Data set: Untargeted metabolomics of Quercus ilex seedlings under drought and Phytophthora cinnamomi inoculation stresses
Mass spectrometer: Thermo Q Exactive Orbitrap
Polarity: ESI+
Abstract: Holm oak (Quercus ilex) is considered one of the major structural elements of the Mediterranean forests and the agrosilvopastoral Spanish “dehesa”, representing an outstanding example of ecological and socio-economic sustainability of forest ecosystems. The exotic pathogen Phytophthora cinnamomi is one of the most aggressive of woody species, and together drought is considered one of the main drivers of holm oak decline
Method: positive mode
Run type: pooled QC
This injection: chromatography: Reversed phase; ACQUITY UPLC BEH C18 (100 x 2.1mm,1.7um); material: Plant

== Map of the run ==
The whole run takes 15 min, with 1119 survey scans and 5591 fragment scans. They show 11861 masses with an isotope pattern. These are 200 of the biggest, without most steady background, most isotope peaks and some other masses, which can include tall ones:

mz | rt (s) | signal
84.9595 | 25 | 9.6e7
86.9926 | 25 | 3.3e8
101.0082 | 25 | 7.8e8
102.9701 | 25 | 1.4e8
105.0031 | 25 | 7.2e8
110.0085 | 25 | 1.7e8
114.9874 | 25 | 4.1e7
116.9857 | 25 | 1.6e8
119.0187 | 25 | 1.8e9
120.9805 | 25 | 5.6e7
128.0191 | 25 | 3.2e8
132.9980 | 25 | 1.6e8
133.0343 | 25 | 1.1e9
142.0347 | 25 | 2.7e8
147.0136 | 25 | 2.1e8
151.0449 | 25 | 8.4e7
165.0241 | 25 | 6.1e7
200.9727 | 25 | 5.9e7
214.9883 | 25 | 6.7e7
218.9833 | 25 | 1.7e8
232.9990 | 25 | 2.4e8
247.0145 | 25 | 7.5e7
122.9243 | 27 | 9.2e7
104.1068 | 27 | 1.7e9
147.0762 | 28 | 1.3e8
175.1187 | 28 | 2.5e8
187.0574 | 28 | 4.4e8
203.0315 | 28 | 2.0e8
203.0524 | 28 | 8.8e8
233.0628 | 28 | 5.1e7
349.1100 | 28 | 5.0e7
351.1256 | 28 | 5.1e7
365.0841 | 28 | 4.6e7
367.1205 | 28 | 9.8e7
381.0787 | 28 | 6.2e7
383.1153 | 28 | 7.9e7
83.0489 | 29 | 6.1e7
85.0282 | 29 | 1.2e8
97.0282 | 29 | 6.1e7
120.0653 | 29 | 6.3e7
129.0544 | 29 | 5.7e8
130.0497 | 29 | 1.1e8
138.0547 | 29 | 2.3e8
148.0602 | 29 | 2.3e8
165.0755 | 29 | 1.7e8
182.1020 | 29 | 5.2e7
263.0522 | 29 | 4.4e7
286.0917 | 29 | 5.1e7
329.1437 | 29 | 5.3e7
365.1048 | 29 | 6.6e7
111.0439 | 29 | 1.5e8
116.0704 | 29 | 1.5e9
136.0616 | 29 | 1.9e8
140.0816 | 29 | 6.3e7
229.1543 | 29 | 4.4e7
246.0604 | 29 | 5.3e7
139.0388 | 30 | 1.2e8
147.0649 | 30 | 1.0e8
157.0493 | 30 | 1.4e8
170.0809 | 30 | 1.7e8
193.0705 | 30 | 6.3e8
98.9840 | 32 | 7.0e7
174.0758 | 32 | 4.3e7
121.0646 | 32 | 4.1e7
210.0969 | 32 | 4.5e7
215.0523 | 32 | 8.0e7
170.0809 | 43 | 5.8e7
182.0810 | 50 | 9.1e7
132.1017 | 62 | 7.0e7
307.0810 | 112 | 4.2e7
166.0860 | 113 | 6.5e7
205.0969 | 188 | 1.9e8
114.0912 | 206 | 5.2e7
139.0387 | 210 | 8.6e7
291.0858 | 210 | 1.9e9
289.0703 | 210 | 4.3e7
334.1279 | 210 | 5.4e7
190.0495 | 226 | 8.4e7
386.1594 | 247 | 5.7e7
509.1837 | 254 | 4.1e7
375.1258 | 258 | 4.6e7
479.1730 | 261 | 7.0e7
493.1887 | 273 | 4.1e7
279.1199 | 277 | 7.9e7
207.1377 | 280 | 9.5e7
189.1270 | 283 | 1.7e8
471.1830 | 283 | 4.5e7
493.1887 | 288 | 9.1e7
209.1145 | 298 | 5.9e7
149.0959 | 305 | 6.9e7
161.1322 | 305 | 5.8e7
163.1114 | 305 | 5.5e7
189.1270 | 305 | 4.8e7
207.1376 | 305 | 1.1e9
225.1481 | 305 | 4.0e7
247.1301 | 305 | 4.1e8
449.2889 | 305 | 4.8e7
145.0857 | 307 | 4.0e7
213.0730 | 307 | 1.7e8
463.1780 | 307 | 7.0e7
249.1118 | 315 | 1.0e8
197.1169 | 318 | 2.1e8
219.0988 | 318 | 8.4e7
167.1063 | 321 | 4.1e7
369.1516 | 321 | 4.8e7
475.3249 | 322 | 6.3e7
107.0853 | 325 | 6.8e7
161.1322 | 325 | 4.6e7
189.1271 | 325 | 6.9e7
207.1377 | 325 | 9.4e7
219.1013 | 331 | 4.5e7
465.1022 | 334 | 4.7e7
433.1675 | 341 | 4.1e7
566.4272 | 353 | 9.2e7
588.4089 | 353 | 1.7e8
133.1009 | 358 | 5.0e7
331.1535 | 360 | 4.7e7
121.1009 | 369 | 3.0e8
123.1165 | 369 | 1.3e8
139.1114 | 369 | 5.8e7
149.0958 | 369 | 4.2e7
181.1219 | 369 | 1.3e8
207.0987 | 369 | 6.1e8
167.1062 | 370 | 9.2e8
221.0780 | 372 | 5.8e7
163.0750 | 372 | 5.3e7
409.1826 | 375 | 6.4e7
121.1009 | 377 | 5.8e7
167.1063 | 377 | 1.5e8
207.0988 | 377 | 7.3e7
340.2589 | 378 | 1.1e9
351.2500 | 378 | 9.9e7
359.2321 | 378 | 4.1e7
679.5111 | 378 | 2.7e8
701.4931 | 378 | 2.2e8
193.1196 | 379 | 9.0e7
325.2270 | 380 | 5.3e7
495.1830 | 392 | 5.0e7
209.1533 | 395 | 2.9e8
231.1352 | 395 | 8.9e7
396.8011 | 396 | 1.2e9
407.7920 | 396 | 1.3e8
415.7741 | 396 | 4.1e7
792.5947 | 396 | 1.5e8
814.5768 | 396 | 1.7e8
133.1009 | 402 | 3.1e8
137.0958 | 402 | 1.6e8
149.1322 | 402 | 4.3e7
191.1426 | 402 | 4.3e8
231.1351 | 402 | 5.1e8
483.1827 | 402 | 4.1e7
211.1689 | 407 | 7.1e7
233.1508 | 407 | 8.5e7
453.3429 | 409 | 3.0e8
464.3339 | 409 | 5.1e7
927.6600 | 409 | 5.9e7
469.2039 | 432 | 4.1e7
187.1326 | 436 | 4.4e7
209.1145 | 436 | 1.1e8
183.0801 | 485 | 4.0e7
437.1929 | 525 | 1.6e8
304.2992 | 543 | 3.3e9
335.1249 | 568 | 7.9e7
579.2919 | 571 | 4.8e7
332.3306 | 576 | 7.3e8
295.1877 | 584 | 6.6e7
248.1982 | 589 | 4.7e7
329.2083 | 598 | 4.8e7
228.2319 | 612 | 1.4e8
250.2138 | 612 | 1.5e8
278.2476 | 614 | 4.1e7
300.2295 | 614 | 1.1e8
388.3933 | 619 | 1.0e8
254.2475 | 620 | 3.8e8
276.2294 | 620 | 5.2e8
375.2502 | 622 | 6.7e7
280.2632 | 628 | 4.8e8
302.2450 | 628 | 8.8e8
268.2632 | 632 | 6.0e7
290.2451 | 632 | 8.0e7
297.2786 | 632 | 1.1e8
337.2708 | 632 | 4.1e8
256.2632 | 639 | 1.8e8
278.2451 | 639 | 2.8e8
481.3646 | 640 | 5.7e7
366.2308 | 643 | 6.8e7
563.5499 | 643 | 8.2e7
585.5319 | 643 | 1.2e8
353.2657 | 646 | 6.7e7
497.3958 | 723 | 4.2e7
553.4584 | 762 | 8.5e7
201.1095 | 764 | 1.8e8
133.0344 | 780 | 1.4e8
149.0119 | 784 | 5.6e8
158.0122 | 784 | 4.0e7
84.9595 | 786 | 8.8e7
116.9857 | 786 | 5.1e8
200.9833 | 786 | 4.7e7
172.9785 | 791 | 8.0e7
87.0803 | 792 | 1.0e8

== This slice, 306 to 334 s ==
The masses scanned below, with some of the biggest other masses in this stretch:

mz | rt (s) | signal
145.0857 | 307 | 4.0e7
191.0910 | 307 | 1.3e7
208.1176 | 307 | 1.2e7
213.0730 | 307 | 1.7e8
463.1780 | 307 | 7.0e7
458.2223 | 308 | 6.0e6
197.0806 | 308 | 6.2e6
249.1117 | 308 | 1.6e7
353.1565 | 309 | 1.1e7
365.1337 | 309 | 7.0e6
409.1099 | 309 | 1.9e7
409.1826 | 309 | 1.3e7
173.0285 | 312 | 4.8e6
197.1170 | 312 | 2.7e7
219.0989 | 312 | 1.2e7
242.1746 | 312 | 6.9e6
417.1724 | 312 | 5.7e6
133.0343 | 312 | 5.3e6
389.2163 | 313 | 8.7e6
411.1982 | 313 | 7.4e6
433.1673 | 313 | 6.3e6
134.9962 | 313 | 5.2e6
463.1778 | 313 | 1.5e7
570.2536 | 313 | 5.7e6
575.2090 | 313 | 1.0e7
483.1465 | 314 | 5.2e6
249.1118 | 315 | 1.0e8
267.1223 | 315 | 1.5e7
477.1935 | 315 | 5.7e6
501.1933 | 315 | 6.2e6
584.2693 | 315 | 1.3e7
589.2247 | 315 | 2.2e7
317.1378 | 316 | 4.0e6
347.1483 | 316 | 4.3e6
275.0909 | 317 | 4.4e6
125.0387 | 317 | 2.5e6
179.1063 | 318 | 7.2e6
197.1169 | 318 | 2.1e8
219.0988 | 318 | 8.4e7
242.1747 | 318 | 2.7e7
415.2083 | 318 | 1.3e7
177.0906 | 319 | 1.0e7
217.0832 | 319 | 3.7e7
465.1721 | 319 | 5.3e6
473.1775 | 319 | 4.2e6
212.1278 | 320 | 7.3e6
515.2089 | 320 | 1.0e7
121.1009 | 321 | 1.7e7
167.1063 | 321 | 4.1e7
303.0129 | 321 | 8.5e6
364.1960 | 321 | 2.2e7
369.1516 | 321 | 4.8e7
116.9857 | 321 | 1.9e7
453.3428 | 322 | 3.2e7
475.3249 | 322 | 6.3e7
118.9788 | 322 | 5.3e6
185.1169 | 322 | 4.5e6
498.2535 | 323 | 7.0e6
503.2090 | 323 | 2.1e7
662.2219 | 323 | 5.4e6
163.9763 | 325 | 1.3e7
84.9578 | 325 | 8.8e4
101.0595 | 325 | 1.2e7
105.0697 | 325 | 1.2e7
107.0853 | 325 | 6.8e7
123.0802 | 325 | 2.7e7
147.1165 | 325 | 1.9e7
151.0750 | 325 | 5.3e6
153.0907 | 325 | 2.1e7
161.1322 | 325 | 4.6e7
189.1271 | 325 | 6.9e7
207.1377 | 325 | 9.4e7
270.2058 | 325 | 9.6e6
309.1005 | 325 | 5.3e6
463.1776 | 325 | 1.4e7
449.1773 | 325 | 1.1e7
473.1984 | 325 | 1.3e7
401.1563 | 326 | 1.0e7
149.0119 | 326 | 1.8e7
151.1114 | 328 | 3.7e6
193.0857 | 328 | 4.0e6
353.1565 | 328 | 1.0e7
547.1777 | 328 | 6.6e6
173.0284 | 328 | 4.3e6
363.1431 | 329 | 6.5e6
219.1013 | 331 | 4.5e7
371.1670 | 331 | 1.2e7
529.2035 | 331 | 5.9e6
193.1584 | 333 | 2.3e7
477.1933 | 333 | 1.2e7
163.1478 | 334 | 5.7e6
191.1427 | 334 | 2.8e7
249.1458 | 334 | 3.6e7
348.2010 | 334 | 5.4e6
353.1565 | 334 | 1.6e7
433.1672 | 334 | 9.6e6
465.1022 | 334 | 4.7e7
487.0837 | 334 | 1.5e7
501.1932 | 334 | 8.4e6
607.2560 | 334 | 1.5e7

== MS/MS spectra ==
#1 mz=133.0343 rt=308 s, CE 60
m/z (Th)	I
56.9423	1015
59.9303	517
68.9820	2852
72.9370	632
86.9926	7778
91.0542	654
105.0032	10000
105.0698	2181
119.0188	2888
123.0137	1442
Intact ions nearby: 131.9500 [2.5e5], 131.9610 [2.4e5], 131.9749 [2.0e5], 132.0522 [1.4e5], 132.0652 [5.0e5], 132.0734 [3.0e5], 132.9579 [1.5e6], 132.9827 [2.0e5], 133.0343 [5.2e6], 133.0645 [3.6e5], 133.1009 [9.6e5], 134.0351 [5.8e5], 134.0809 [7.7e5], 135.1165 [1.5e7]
Probably not a sample metabolite as such: magnesium adduct ion, MgC3H9O4+. Confidence 0.97.

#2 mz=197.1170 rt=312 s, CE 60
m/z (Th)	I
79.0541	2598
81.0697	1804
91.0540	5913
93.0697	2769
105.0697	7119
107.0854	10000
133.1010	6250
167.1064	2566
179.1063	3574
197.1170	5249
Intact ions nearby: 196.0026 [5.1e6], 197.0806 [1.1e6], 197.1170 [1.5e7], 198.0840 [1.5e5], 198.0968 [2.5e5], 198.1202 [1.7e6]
Composition C11H17O3+; not identified further. Confidence 1.00.
Fragment ions: 197.1170: C11H17O3+ (precursor); 179.1063: C11H15O2+ (H2O lost); 167.1064: C10H15O2+ (CH2O lost); 133.1010: C10H13+ (CH2O2 + H2O lost); 107.0854: C8H11+ (C3H6O3 lost); 105.0697: C8H9+ (C3H8O3 lost); 93.0697: C7H9+; 91.0540: C7H7+; 81.0697: C6H9+; 79.0541: C6H7+

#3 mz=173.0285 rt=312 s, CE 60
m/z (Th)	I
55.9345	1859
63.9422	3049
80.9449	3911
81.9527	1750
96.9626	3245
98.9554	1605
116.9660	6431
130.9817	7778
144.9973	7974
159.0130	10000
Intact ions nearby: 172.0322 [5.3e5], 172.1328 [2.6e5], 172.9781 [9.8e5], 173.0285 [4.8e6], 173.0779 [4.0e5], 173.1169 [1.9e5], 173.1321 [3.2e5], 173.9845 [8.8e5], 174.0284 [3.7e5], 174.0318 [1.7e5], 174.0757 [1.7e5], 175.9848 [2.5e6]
Likely inorganic or metal-containing ion. Confidence 0.80.

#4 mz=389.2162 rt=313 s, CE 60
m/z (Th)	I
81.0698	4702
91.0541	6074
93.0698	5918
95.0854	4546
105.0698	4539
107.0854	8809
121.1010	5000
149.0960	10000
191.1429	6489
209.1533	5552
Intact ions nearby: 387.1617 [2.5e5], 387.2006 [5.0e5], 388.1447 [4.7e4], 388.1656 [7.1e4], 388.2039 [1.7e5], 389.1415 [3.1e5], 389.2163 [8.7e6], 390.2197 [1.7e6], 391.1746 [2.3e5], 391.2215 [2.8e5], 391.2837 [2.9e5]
C19H33O8+; most likely C19H32O8 as [M+H]+. No structure assigned. Confidence 0.94.
Fragment ions: 209.1533: C13H21O2+; 191.1429: C13H19O+; 149.0960: C10H13O+; 121.1010: C9H13+; 107.0854: C8H11+; 105.0698: C8H9+; 95.0854: C7H11+; 93.0698: C7H9+; 91.0541: C7H7+; 81.0698: C6H9+

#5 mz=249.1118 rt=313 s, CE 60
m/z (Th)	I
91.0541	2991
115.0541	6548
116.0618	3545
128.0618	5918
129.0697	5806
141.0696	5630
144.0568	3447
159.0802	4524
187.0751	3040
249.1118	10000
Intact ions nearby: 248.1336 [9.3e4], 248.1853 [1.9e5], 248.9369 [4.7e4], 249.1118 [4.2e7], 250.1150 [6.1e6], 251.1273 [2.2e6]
Composition C14H17O4+; not identified further. Confidence 1.00.
Fragment ions: 249.1118: C14H17O4+ (precursor); 187.0751: C12H11O2+ (C2H6O2 lost); 159.0802: C11H11O+ (C3H6O3 lost); 144.0568: C10H8O+•; 141.0696: C11H9+; 129.0697: C10H9+; 128.0618: C10H8+•; 116.0618: C9H8+•; 115.0541: C9H7+; 91.0541: C7H7+

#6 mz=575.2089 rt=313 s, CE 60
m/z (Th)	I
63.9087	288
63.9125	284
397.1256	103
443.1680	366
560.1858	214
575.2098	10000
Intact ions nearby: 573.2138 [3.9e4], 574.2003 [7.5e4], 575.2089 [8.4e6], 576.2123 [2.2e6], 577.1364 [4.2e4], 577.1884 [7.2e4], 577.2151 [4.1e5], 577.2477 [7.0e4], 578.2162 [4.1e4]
[M+Na]+ of C27H36O12; probably Lyoniside, COc1cc(C2c3c(cc(OC)c(O)c3OC)CC(CO)C2COC2OCC(O)C(O)C2O)cc(OC)c1O or a near isomer. Confidence 0.86.
Possible structures for C27H36O12 [M+Na]+ (probability): Lyoniside, COc1cc(C2c3c(cc(OC)c(O)c3OC)CC(CO)C2COC2OCC(O)C(O)C2O)cc(OC)c1O (0.31); COc1cc(C2c3c(cc(OC)c(O)c3OC)CC(COC3OCC(O)C(O)C3O)C2CO)cc(OC)c1O (in silico) (0.05); not listed (0.64)
Fragment ions: 575.2098: C27H36NaO12+ (precursor); 560.1858: C26H33NaO12+•; 443.1680: C22H28NaO8+; 397.1256: C20H22NaO7+

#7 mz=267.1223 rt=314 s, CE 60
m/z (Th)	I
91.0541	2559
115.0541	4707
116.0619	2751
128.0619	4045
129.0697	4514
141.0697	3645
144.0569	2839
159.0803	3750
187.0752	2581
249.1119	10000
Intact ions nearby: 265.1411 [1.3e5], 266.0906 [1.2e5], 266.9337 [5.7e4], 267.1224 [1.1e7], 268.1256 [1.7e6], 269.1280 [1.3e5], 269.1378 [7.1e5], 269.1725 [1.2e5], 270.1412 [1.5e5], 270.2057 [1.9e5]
Composition C14H19O5+; not identified further. Confidence 1.00.
Fragment ions: 249.1119: C14H17O4+ (H2O lost); 187.0752: C12H11O2+; 159.0803: C11H11O+; 144.0569: C10H8O+•; 141.0697: C11H9+; 129.0697: C10H9+; 128.0619: C10H8+•; 116.0619: C9H8+•; 115.0541: C9H7+; 91.0541: C7H7+

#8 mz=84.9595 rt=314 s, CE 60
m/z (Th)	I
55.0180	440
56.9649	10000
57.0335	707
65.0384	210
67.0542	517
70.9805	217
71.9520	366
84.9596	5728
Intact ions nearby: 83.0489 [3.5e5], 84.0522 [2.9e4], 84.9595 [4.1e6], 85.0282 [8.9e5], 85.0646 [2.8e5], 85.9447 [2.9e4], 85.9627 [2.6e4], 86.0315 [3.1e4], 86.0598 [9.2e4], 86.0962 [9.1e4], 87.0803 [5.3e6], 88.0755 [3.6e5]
Likely inorganic or metal-containing ion. Confidence 0.80.

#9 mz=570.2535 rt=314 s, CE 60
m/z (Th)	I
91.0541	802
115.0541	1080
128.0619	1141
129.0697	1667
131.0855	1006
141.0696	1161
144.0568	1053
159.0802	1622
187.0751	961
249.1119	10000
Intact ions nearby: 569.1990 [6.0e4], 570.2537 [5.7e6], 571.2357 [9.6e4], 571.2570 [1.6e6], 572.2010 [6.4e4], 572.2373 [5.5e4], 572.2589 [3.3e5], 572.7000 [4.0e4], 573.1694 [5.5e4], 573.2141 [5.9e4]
Appears at about the same time as scan 6, and together they fit one molecule, C27H36O12, as [M+Na]+ there and [M+NH4]+ here. So this ion is probably C27H40NO12+.
Possible structures for C27H36O12 [M+NH4]+ (probability): Lyoniside, COc1cc(C2c3c(cc(OC)c(O)c3OC)CC(CO)C2COC2OCC(O)C(O)C2O)cc(OC)c1O (0.23); COc1cc(C2c3c(cc(OC)c(O)c3OC)CC(COC3OCC(O)C(O)C3O)C2CO)cc(OC)c1O (in silico) (0.06); not listed (0.71)
Fragment ions: 249.1119: C14H17O4+; 187.0751: C12H11O2+; 159.0802: C11H11O+; 144.0568: C10H8O+•; 141.0696: C11H9+; 131.0855: C10H11+; 129.0697: C10H9+; 128.0619: C10H8+•; 115.0541: C9H7+; 91.0541: C7H7+

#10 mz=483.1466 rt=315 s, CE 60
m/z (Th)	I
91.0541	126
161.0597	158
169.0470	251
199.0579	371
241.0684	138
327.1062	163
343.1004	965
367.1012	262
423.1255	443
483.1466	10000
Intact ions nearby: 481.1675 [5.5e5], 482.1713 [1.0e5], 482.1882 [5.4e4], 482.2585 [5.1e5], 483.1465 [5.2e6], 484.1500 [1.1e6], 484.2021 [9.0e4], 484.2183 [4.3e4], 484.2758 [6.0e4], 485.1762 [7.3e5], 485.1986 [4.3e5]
C20H28NaO12+; most likely C20H28O12 as [M+Na]+. No structure assigned. Confidence 0.98.
Fragment ions: 483.1466: C20H28NaO12+ (precursor); 423.1255: C18H24NaO10+ (C2H4O2 lost); 367.1012: C17H19O9+; 343.1004: C13H20NaO9+; 327.1062: C15H19O8+; 241.0684: C9H14NaO6+; 199.0579: C7H12NaO5+; 169.0470: C6H10NaO4+; 161.0597: C10H9O2+; 91.0541: C7H7+

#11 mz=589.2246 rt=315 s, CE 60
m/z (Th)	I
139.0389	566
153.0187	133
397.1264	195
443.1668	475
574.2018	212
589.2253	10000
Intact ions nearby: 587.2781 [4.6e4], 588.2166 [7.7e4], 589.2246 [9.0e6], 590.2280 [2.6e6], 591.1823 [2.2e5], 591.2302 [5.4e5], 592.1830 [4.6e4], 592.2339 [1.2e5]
[M+Na]+ of C28H38O12; a weak lead is COc1cc(C2c3c(cc(OC)c(O)c3OC)CC(CO)C2COC2OC(C)C(O)C(O)C2O)cc(OC)c1O or something close to it. Confidence 0.51.
Possible structures for C28H38O12 [M+Na]+ (probability): COc1cc(C2c3c(cc(OC)c(O)c3OC)CC(CO)C2COC2OC(C)C(O)C(O)C2O)cc(OC)c1O (0.12); COc1cc(C2c3c(cc(OC)c(O)c3OC)CC(COC3OC(C)C(O)C(O)C3O)C2CO)cc(OC)c1O (0.04); not listed (0.84)
Fragment ions: 589.2253: C28H38NaO12+ (precursor); 574.2018: C27H35NaO12+•; 443.1668: C22H28NaO8+; 397.1264: C20H22NaO7+; 153.0187: C7H5O4+; 139.0389: C7H7O3+

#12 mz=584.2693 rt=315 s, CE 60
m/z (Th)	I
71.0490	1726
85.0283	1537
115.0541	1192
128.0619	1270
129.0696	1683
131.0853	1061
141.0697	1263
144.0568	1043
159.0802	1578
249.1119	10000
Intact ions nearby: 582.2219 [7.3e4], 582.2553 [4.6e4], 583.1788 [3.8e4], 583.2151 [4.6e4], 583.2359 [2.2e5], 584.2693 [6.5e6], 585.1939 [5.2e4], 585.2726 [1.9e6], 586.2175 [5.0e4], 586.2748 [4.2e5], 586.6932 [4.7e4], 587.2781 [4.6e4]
Comes out with scan 11, and together they fit one molecule, C28H38O12, as [M+Na]+ there and [M+NH4]+ here. [M+NH4]+ of C28H38O12; a weak lead is COc1cc(C2c3c(cc(OC)c(O)c3OC)CC(CO)C2COC2OC(C)C(O)C(O)C2O)cc(OC)c1O or something close to it. Confidence 0.52. Class: Lignan glycosides.
Possible structures for C28H38O12 [M+NH4]+ (probability): COc1cc(C2c3c(cc(OC)c(O)c3OC)CC(CO)C2COC2OC(C)C(O)C(O)C2O)cc(OC)c1O (0.14); COc1cc(C2c3c(cc(OC)c(O)c3OC)CC(COC3OC(C)C(O)C(O)C3O)C2CO)cc(OC)c1O (0.10); not listed (0.76)
Fragment ions: 249.1119: C14H17O4+; 159.0802: C11H11O+; 144.0568: C10H8O+•; 141.0697: C11H9+; 131.0853: C10H11+; 129.0696: C10H9+; 128.0619: C10H8+•; 115.0541: C9H7+; 85.0283: C4H5O2+; 71.0490: C4H7O+

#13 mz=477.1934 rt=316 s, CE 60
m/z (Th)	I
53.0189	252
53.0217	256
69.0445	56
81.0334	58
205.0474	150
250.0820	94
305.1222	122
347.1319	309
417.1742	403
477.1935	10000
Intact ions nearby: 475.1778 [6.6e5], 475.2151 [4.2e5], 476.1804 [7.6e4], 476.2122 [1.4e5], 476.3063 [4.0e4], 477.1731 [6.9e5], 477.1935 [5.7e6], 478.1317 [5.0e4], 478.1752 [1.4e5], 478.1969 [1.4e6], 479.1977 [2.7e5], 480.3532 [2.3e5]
By mass alone: 81.0334 C5H5O+, 69.0445 C3H5N2+.

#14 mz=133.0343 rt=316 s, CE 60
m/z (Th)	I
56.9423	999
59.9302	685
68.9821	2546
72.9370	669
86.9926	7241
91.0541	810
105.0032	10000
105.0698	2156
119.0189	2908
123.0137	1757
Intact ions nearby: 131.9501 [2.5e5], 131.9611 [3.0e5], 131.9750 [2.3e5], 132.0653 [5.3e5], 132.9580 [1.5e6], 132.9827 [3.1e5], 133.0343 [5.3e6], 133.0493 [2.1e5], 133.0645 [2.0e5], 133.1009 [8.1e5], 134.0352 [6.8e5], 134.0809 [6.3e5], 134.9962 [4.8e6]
Probably not a sample metabolite as such: magnesium adduct ion, MgC3H9O4+. Confidence 0.97.

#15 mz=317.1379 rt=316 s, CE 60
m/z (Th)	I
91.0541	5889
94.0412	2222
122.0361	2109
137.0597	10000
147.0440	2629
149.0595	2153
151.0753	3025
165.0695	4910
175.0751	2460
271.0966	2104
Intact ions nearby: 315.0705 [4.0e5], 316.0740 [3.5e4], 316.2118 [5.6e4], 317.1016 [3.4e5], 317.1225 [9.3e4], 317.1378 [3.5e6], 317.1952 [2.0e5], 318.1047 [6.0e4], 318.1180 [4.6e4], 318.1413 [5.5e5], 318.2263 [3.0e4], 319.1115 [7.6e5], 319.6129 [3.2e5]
C18H21O5+; most likely C18H20O5 as [M+H]+. No structure assigned. Confidence 0.95.
Fragment ions: 271.0966: C16H15O4+ (C2H6O lost); 175.0751: C11H11O2+; 165.0695: C13H9+; 151.0753: C9H11O2+; 149.0595: C9H9O2+; 147.0440: C9H7O2+; 137.0597: C8H9O2+; 122.0361: C7H6O2+•; 94.0412: C6H6O+•; 91.0541: C7H7+

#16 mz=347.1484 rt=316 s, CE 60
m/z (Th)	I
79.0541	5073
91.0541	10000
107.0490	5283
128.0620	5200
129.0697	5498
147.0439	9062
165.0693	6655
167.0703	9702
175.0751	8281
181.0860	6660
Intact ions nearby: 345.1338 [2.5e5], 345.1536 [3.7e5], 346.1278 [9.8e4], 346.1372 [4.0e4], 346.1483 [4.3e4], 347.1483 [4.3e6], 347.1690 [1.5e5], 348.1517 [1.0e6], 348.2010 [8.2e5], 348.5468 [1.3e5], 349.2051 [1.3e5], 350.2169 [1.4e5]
C19H23O6+; most likely C19H22O6 as [M+H]+. No structure assigned. Confidence 0.96.
Possible structures for C19H22O6 [M+H]+ (probability): Cedrusin, COc1cc(C2Oc3c(O)cc(CCCO)cc3C2CO)ccc1O (0.14); COc1cc(C2Oc3cc(CCCO)ccc3OC2CO)ccc1O (0.10); not listed (0.76)
Fragment ions: 181.0860: C10H13O3+; 175.0751: C11H11O2+; 167.0703: C9H11O3+; 165.0693: C13H9+; 147.0439: C9H7O2+; 129.0697: C10H9+; 128.0620: C10H8+•; 107.0490: C7H7O+; 91.0541: C7H7+; 79.0541: C6H7+

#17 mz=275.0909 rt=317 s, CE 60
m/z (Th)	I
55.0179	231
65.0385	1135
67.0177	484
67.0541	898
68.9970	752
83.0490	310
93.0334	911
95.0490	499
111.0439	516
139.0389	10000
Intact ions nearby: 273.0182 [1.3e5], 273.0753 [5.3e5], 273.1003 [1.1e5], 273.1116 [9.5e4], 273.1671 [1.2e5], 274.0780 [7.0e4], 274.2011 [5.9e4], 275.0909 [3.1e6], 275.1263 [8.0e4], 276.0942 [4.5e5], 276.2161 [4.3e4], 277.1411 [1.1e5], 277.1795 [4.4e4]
C15H15O5+; most likely C15H14O5 as [M+H]+. No structure assigned. Confidence 0.98.
Fragment ions: 139.0389: C7H7O3+; 111.0439: C6H7O2+; 95.0490: C6H7O+; 93.0334: C6H5O+; 68.9970: C3HO2+; 67.0541: C5H7+; 67.0177: C4H3O+; 65.0385: C5H5+

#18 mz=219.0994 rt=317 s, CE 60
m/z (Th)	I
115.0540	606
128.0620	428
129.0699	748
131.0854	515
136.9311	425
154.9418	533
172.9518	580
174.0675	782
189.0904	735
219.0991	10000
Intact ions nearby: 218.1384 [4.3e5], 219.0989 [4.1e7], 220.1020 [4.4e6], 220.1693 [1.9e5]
Best ion formula, uncertain: C11H16NaO3+. This ion alone may not settle the call.

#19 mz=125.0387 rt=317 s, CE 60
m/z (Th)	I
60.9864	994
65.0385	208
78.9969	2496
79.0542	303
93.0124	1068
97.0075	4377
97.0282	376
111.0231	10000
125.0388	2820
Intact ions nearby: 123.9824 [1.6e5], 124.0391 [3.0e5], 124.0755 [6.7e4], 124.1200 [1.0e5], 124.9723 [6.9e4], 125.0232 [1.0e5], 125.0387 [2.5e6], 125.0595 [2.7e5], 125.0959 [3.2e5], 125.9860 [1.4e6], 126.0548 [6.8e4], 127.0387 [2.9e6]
Probably not a sample metabolite as such: aluminium adduct ion, AlC2H10O4+. Confidence 0.86.

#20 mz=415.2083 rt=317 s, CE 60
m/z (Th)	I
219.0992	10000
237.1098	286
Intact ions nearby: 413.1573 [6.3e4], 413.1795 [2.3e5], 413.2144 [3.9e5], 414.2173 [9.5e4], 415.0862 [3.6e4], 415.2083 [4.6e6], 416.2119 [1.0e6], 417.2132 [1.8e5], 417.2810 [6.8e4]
Appears at about the same time as scan 18, and the two masses fit one molecule, C11H16O3, as [M+Na]+ there and [2M+Na]+ here. The ion is then C22H32NaO6+.
Fragment ions: 219.0992: C11H16NaO3+

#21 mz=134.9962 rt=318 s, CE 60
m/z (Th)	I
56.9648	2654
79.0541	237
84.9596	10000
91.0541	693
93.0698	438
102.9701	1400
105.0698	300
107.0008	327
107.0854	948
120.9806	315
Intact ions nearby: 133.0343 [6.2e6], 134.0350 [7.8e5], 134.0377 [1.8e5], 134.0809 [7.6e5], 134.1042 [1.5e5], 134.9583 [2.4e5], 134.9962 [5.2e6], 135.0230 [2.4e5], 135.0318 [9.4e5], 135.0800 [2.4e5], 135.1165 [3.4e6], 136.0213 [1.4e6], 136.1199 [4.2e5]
Probably not a sample metabolite as such: calcium adduct ion, CaC2H7O4+. Confidence 0.78. The spectrum may be mixed.

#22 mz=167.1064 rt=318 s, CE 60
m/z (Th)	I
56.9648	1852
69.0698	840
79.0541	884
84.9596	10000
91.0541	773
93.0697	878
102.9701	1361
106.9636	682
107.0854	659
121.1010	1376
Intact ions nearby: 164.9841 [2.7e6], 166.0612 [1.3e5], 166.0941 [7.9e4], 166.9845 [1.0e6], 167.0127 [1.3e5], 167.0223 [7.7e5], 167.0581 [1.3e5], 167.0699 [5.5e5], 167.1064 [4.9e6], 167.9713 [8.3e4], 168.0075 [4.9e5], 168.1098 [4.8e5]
C10H15O2+; most likely C10H14O2 as [M+H]+. No structure assigned. Much of the strong signal is not assigned to this ion.

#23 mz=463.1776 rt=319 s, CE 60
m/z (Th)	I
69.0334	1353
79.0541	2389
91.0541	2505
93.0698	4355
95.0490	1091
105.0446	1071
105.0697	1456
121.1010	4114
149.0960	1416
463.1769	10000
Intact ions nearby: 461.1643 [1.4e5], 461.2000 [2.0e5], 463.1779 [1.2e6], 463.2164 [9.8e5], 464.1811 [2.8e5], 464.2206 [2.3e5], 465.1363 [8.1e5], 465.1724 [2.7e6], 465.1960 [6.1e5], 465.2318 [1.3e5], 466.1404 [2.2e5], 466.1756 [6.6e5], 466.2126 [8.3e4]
C18H32NaO12+; most likely C18H32O12 as [M+Na]+. No structure assigned. This scan alone may not settle the call. Confidence 0.91.
Fragment ions: 463.1769: C18H32NaO12+ (precursor); 149.0960: C10H13O+; 121.1010: C9H13+; 105.0697: C8H9+; 95.0490: C6H7O+; 93.0698: C7H9+; 91.0541: C7H7+; 79.0541: C6H7+; 69.0334: C4H5O+

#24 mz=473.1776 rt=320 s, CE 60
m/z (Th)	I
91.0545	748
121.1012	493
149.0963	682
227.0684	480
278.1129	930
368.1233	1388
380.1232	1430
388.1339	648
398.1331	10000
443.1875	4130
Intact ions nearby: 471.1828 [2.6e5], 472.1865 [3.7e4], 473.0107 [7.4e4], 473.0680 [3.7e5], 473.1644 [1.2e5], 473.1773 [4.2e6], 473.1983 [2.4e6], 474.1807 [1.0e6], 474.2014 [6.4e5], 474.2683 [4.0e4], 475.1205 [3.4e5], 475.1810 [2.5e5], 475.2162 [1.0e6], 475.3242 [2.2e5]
By mass alone: 149.0963 C10H13O+, 91.0545 C7H7+.

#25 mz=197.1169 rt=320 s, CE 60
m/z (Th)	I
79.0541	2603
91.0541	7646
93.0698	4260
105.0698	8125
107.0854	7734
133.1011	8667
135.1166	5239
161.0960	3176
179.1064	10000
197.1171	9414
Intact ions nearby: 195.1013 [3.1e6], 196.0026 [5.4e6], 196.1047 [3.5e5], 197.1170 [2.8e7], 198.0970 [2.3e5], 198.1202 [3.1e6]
Comes out with scan 18, and the two masses fit one molecule, C11H16O3, as [M+Na]+ there and [M+H]+ here. Putatively Loliolide (C11H16O3, [M+H]+): CC1(C)CC(O)CC2(C)OC(=O)C=C12.
Fragment ions: 197.1171: C11H17O3+ (precursor); 179.1064: C11H15O2+ (H2O lost); 161.0960: C11H13O+ (2 H2O lost); 135.1166: C10H15+ (CH2O3 lost); 133.1011: C10H13+ (CH2O2 + H2O lost); 107.0854: C8H11+ (C3H6O3 lost); 105.0698: C8H9+ (C3H8O3 lost); 93.0698: C7H9+; 91.0541: C7H7+; 79.0541: C6H7+

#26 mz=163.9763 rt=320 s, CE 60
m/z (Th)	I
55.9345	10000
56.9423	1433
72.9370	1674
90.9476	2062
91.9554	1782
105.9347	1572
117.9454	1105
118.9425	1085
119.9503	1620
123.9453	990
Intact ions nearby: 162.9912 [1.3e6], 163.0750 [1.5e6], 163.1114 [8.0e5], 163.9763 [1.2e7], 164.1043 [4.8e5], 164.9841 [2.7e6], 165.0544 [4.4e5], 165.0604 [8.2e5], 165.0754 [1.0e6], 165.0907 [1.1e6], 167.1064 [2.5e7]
Likely inorganic or metal-containing ion. Confidence 0.80.

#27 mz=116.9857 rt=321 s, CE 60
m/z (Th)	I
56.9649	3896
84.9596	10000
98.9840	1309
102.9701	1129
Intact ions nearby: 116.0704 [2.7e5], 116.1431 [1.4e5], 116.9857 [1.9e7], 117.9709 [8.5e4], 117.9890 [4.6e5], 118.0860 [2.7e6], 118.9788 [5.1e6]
Likely inorganic or metal-containing ion. Confidence 0.80.

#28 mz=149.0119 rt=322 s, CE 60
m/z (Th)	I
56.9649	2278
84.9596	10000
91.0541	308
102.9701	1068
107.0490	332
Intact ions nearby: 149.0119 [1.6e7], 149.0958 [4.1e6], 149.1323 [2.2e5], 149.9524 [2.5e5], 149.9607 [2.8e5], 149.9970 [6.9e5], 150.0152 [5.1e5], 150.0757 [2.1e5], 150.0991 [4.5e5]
Probably not a sample metabolite as such: calcium adduct ion, CaC3H9O4+. Confidence 0.96.

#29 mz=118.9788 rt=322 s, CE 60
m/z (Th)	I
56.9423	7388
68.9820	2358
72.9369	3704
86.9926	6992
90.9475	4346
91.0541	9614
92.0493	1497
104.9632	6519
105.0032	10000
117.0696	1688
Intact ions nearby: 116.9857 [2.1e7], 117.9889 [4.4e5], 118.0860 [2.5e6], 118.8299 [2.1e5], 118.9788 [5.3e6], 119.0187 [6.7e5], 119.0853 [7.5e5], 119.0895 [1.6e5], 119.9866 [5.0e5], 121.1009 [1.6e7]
Precursor loses C2H4 to 90.9475, C2H6O to 72.9369.

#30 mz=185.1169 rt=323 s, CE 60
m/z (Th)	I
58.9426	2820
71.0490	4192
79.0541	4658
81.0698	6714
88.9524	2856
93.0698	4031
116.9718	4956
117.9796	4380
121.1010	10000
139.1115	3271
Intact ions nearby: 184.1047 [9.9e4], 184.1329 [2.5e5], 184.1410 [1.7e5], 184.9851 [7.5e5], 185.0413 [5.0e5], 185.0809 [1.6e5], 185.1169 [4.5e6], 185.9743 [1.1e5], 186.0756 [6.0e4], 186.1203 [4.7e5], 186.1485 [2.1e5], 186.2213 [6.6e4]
C10H17O3+; most likely C10H16O3 as [M+H]+. No structure assigned. Confidence 0.88.
Fragment ions: 139.1115: C9H15O+ (CH2O2 lost); 121.1010: C9H13+ (CH2O2 + H2O lost); 93.0698: C7H9+ (C3H8O3 lost); 81.0698: C6H9+; 79.0541: C6H7+; 71.0490: C4H7O+

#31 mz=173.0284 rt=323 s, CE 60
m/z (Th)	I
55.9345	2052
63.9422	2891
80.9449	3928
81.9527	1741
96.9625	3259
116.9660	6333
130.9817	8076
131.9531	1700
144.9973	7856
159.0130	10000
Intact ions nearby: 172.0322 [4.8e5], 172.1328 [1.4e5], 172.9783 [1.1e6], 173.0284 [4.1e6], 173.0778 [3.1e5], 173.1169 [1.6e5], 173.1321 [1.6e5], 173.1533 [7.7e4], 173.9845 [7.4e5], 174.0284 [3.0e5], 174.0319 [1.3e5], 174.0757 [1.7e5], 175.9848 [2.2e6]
Likely inorganic or metal-containing ion. Confidence 0.80.

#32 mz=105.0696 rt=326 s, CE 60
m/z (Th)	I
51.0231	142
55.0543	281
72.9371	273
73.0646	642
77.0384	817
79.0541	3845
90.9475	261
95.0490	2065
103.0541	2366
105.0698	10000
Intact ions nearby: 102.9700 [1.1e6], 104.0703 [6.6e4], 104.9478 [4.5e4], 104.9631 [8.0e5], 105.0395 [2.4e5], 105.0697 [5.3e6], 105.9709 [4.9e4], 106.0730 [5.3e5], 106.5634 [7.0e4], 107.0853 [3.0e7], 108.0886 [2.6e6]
Composition C8H9+; not identified further.

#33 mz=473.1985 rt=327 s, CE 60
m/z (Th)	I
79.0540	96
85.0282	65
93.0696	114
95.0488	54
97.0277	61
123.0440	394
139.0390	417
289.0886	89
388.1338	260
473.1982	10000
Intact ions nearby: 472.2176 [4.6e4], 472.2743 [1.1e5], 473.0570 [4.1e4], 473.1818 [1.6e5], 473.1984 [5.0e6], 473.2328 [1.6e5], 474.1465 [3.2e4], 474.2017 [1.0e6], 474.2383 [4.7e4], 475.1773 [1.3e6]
Formula candidates: C20H34NaO11+, score 0.60; C26H33O6S+, score 0.39. The first would be C20H34O11 as [M+Na]+. Assuming C20H34NaO11+: peaks explained: 289.0886 C10H18NaO8+, 139.0390 C7H7O3+, 123.0440 C7H7O2+, 97.0277 C5H5O2+, 95.0488 C6H7O+, 93.0696 C7H9+, 85.0282 C4H5O2+, 79.0540 C6H7+.

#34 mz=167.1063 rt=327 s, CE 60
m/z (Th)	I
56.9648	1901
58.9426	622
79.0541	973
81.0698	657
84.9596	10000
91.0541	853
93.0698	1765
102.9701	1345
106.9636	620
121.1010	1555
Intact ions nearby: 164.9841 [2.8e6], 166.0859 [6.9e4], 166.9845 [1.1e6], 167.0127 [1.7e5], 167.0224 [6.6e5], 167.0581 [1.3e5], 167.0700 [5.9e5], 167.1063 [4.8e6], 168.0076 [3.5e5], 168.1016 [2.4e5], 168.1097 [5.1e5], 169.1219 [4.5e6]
Best ion formula, uncertain: C10H15O2+. This scan alone may not settle the call. Much of the strong signal is not assigned to this ion.

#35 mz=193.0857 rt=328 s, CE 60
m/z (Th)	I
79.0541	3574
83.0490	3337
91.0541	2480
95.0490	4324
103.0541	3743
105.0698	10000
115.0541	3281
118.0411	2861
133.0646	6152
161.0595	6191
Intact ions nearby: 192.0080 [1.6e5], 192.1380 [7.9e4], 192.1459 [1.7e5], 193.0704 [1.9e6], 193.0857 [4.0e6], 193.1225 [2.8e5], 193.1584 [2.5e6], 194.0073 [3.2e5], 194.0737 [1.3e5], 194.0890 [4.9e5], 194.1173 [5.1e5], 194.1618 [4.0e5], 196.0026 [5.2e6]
Likely Sinapyl alcohol, COc1cc(C=CCO)cc(OC)c1O (C11H14O4, [M+H-H2O]+). Confidence 0.79. The spectrum may be mixed.
Possible structures for C11H14O4 [M+H-H2O]+ (probability): Sinapyl alcohol, COc1cc(C=CCO)cc(OC)c1O (0.79); not listed (0.21)
Fragment ions: 161.0595: C10H9O2+ (CH4O lost); 133.0646: C9H9O+ (C2H4O2 lost); 118.0411: C8H6O+•; 115.0541: C9H7+ (C2H6O3 lost); 105.0698: C8H9+ (C3H4O3 lost); 103.0541: C8H7+ (C3H6O3 lost); 95.0490: C6H7O+ (C5H6O2 lost); 91.0541: C7H7+ benzyl/tropylium; 83.0490: C5H7O+; 79.0541: C6H7+

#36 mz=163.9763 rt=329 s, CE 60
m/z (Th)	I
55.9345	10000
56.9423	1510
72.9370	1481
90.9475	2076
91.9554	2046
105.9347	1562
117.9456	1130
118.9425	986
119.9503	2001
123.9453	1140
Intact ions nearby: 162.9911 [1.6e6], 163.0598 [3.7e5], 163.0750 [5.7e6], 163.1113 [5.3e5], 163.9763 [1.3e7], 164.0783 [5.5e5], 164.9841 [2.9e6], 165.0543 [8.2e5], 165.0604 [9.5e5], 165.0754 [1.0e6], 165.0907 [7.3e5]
Likely inorganic or metal-containing ion. Confidence 0.80.

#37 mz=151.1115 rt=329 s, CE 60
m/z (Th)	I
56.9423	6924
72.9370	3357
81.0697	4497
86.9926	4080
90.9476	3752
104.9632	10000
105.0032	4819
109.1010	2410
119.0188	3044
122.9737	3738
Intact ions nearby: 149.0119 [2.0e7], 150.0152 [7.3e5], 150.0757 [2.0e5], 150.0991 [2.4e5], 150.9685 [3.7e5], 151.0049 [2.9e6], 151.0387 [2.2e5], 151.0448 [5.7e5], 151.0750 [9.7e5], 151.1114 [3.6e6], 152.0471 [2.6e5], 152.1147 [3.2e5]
Composition C10H15O+; not identified further. Much of the strong signal is not assigned to this ion. The spectrum may be mixed.

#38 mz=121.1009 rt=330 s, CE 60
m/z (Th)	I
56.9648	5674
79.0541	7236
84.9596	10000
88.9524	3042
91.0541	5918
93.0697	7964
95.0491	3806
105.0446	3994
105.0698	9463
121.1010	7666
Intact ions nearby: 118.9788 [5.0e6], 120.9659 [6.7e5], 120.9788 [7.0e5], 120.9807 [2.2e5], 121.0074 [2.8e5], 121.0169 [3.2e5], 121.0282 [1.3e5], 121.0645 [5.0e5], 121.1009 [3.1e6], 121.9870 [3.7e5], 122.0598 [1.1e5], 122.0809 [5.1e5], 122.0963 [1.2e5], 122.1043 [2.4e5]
Composition C9H13+; not identified further.

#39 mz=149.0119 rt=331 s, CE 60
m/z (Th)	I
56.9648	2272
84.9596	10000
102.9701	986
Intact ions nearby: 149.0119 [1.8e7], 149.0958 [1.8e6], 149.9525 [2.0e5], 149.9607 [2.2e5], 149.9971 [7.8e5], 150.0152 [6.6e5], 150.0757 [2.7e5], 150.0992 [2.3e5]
Probably not a sample metabolite as such: calcium adduct ion, CaC3H9O4+. Confidence 0.96.

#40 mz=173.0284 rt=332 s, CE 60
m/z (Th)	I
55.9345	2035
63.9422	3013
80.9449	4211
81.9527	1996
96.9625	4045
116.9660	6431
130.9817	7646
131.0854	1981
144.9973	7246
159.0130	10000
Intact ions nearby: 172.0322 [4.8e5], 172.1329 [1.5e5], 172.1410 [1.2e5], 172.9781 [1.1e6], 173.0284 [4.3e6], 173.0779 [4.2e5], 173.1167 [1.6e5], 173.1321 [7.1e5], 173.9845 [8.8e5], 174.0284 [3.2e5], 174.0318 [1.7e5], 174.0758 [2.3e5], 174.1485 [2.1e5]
Likely inorganic or metal-containing ion. This scan alone may not settle the call. Confidence 0.78.

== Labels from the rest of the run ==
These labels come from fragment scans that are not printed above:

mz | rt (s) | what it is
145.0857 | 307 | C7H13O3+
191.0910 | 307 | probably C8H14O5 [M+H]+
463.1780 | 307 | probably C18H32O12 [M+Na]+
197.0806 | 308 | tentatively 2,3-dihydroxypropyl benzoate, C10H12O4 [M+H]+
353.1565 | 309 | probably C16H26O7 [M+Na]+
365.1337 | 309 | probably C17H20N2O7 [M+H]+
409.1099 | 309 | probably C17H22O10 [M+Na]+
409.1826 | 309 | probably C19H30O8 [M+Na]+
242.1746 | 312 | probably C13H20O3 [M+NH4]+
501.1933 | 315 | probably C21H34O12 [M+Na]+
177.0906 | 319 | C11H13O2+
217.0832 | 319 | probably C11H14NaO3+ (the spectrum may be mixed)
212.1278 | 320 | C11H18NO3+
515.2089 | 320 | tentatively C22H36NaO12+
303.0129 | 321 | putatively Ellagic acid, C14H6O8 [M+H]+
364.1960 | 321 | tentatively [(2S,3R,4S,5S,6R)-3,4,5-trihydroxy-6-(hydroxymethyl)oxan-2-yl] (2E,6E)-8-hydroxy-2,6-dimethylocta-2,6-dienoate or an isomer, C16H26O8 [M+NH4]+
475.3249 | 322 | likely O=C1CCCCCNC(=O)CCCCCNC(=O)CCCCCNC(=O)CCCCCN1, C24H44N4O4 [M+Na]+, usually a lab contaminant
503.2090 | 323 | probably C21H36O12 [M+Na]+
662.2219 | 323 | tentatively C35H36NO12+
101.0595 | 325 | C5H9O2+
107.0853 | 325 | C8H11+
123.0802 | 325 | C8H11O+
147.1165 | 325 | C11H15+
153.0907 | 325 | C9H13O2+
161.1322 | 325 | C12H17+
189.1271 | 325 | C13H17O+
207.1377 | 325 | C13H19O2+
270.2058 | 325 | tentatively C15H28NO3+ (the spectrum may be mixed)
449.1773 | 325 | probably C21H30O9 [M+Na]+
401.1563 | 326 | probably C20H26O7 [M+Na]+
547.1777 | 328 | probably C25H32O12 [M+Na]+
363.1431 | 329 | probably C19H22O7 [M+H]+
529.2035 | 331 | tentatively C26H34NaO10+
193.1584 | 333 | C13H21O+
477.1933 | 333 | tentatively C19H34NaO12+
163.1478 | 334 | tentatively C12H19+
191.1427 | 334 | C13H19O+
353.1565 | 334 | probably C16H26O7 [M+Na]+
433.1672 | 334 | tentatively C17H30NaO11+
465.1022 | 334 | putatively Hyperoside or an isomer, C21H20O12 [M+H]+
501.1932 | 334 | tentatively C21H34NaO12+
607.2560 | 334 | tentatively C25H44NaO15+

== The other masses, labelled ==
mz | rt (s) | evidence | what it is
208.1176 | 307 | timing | probably [M+NH4]+ of the molecule that gives 191.0910 (C8H14O5)
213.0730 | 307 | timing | probably [M+Na]+ of the molecule that gives 191.0910 (C8H14O5)
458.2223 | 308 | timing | probably [M+NH4]+ of the molecule that gives 463.1780 (C18H32O12)
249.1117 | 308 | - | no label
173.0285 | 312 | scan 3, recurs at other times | probably an inorganic or metal-containing ion (perhaps background, or a peak's tail)
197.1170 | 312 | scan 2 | C11H17O3+
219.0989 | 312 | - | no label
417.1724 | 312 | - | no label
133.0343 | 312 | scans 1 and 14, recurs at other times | probably a magnesium adduct ion (perhaps background, or a peak's tail)
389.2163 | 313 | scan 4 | probably C19H32O8 [M+H]+
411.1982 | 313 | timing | probably [M+Na]+ of the molecule that gives 389.2163 (C19H32O8)
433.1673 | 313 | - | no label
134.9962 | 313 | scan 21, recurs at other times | probably a calcium adduct ion (perhaps background, or a peak's tail)
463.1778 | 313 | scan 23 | probably C18H32O12 [M+Na]+
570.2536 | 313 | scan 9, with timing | probably [M+NH4]+ of the molecule that gives 575.2090 (likely Lyoniside or an isomer)
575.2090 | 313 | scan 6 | likely Lyoniside or an isomer, C27H36O12 [M+Na]+
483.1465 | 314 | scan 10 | probably C20H28O12 [M+Na]+
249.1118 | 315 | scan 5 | C14H17O4+
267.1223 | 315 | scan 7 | C14H19O5+
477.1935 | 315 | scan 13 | no label
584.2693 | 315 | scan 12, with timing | probably [M+NH4]+ of the molecule that gives 589.2247 (C28H38O12)
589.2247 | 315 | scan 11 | tentatively COc1cc(C2c3c(cc(OC)c(O)c3OC)CC(CO)C2COC2OC(C)C(O)C(O)C2O)cc(OC)c1O or an isomer, C28H38O12 [M+Na]+
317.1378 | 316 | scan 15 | probably C18H20O5 [M+H]+
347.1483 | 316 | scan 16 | probably C19H22O6 [M+H]+
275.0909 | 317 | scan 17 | probably C15H14O5 [M+H]+
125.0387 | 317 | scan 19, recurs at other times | probably an aluminium adduct ion (perhaps background, or a peak's tail)
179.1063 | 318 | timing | probably [M+H-H2O]+ of the molecule that gives 197.1169 (putatively Loliolide)
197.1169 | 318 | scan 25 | putatively Loliolide, C11H16O3 [M+H]+
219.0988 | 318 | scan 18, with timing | probably [M+Na]+ of the molecule that gives 197.1169 (putatively Loliolide)
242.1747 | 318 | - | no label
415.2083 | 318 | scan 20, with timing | probably [2M+Na]+ of the molecule that gives 197.1169 (putatively Loliolide)
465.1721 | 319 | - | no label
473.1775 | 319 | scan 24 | no label
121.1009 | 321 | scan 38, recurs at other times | probably C9H13+ (perhaps background, or a peak's tail)
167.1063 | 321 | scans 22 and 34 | probably C10H14O2 [M+H]+ (the spectrum may be mixed)
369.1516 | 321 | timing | probably [M+Na]+ of the molecule that gives 364.1960 (C16H26O8)
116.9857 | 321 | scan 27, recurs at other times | probably an inorganic or metal-containing ion (perhaps background, or a peak's tail)
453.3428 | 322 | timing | probably [M+H]+ of the molecule that gives 475.3249 (likely O=C1CCCCCNC(=O)CCCCCNC(=O)CCCCCNC(=O)CCCCCN1), usually a lab contaminant
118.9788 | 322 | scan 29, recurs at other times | no label (perhaps background, or a peak's tail)
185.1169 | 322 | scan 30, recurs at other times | probably C10H16O3 [M+H]+ (perhaps background, or a peak's tail)
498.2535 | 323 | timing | probably [M+NH4]+ of the molecule that gives 503.2090 (C21H36O12)
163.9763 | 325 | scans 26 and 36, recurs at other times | probably an inorganic or metal-containing ion (perhaps background, or a peak's tail)
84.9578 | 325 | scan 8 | probably an inorganic or metal-containing ion
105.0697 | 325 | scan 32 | probably C8H9+
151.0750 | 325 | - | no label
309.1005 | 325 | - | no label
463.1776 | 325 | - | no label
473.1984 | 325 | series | probably a PEG-type polymer or detergent, one of a series with steps of C2H4O
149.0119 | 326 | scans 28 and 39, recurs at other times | probably a calcium adduct ion (perhaps background, or a peak's tail)
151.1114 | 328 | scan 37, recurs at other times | probably C10H15O+ (the spectrum may be mixed) (perhaps background, or a peak's tail)
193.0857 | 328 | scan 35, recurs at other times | likely Sinapyl alcohol, C11H14O4 [M+H-H2O]+ (the spectrum may be mixed) (perhaps background, or a peak's tail)
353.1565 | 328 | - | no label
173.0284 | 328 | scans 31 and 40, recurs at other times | probably an inorganic or metal-containing ion (perhaps background, or a peak's tail)
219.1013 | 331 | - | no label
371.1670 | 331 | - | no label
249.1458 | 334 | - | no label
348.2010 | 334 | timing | probably [M+NH4]+ of the molecule that gives 353.1565 (C16H26O7)
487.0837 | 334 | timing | probably [M+Na]+ of the molecule that gives 465.1022 (putatively Hyperoside or an isomer)

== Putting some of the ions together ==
- At 307 s, 2 masses probably come from one molecule, C18H32O12: 463.1780 [M+Na]+ and 458.2223 [M+NH4]+.
- At 307 s, 3 masses probably come from one molecule, C8H14O5: 191.0910 [M+H]+, 213.0730 [M+Na]+ and 208.1176 [M+NH4]+.
- At 313 s, 2 masses probably come from one molecule, C19H32O8: 389.2163 [M+H]+ and 411.1982 [M+Na]+.
- At 313 s, 2 masses probably come from one molecule, likely Lyoniside or an isomer (C27H36O12): 575.2090 [M+Na]+ and 570.2536 [M+NH4]+.
- At 315 s, 2 masses probably come from one molecule, tentatively COc1cc(C2c3c(cc(OC)c(O)c3OC)CC(CO)C2COC2OC(C)C(O)C(O)C2O)cc(OC)c1O or an isomer (C28H38O12): 589.2247 [M+Na]+ and 584.2693 [M+NH4]+.
- At 318 s, 4 masses probably come from one molecule, putatively Loliolide (C11H16O3): 197.1169 [M+H]+, 219.0988 [M+Na]+, 179.1063 [M+H-H2O]+ and 415.2083 [2M+Na]+.
- At 321 s, 2 masses probably come from one molecule, tentatively [(2S,3R,4S,5S,6R)-3,4,5-trihydroxy-6-(hydroxymethyl)oxan-2-yl] (2E,6E)-8-hydroxy-2,6-dimethylocta-2,6-dienoate or an isomer (C16H26O8): 364.1960 [M+NH4]+ and 369.1516 [M+Na]+.
- At 322 s, 2 masses probably come from one molecule, likely O=C1CCCCCNC(=O)CCCCCNC(=O)CCCCCNC(=O)CCCCCN1 (C24H44N4O4), usually a lab contaminant: 475.3249 [M+Na]+ and 453.3428 [M+H]+.
- At 323 s, 2 masses probably come from one molecule, C21H36O12: 503.2090 [M+Na]+ and 498.2535 [M+NH4]+.
- At 334 s, 2 masses probably come from one molecule, C16H26O7: 353.1565 [M+Na]+ and 348.2010 [M+NH4]+.
- At 334 s, 2 masses probably come from one molecule, putatively Hyperoside or an isomer (C21H20O12): 465.1022 [M+H]+ and 487.0837 [M+Na]+.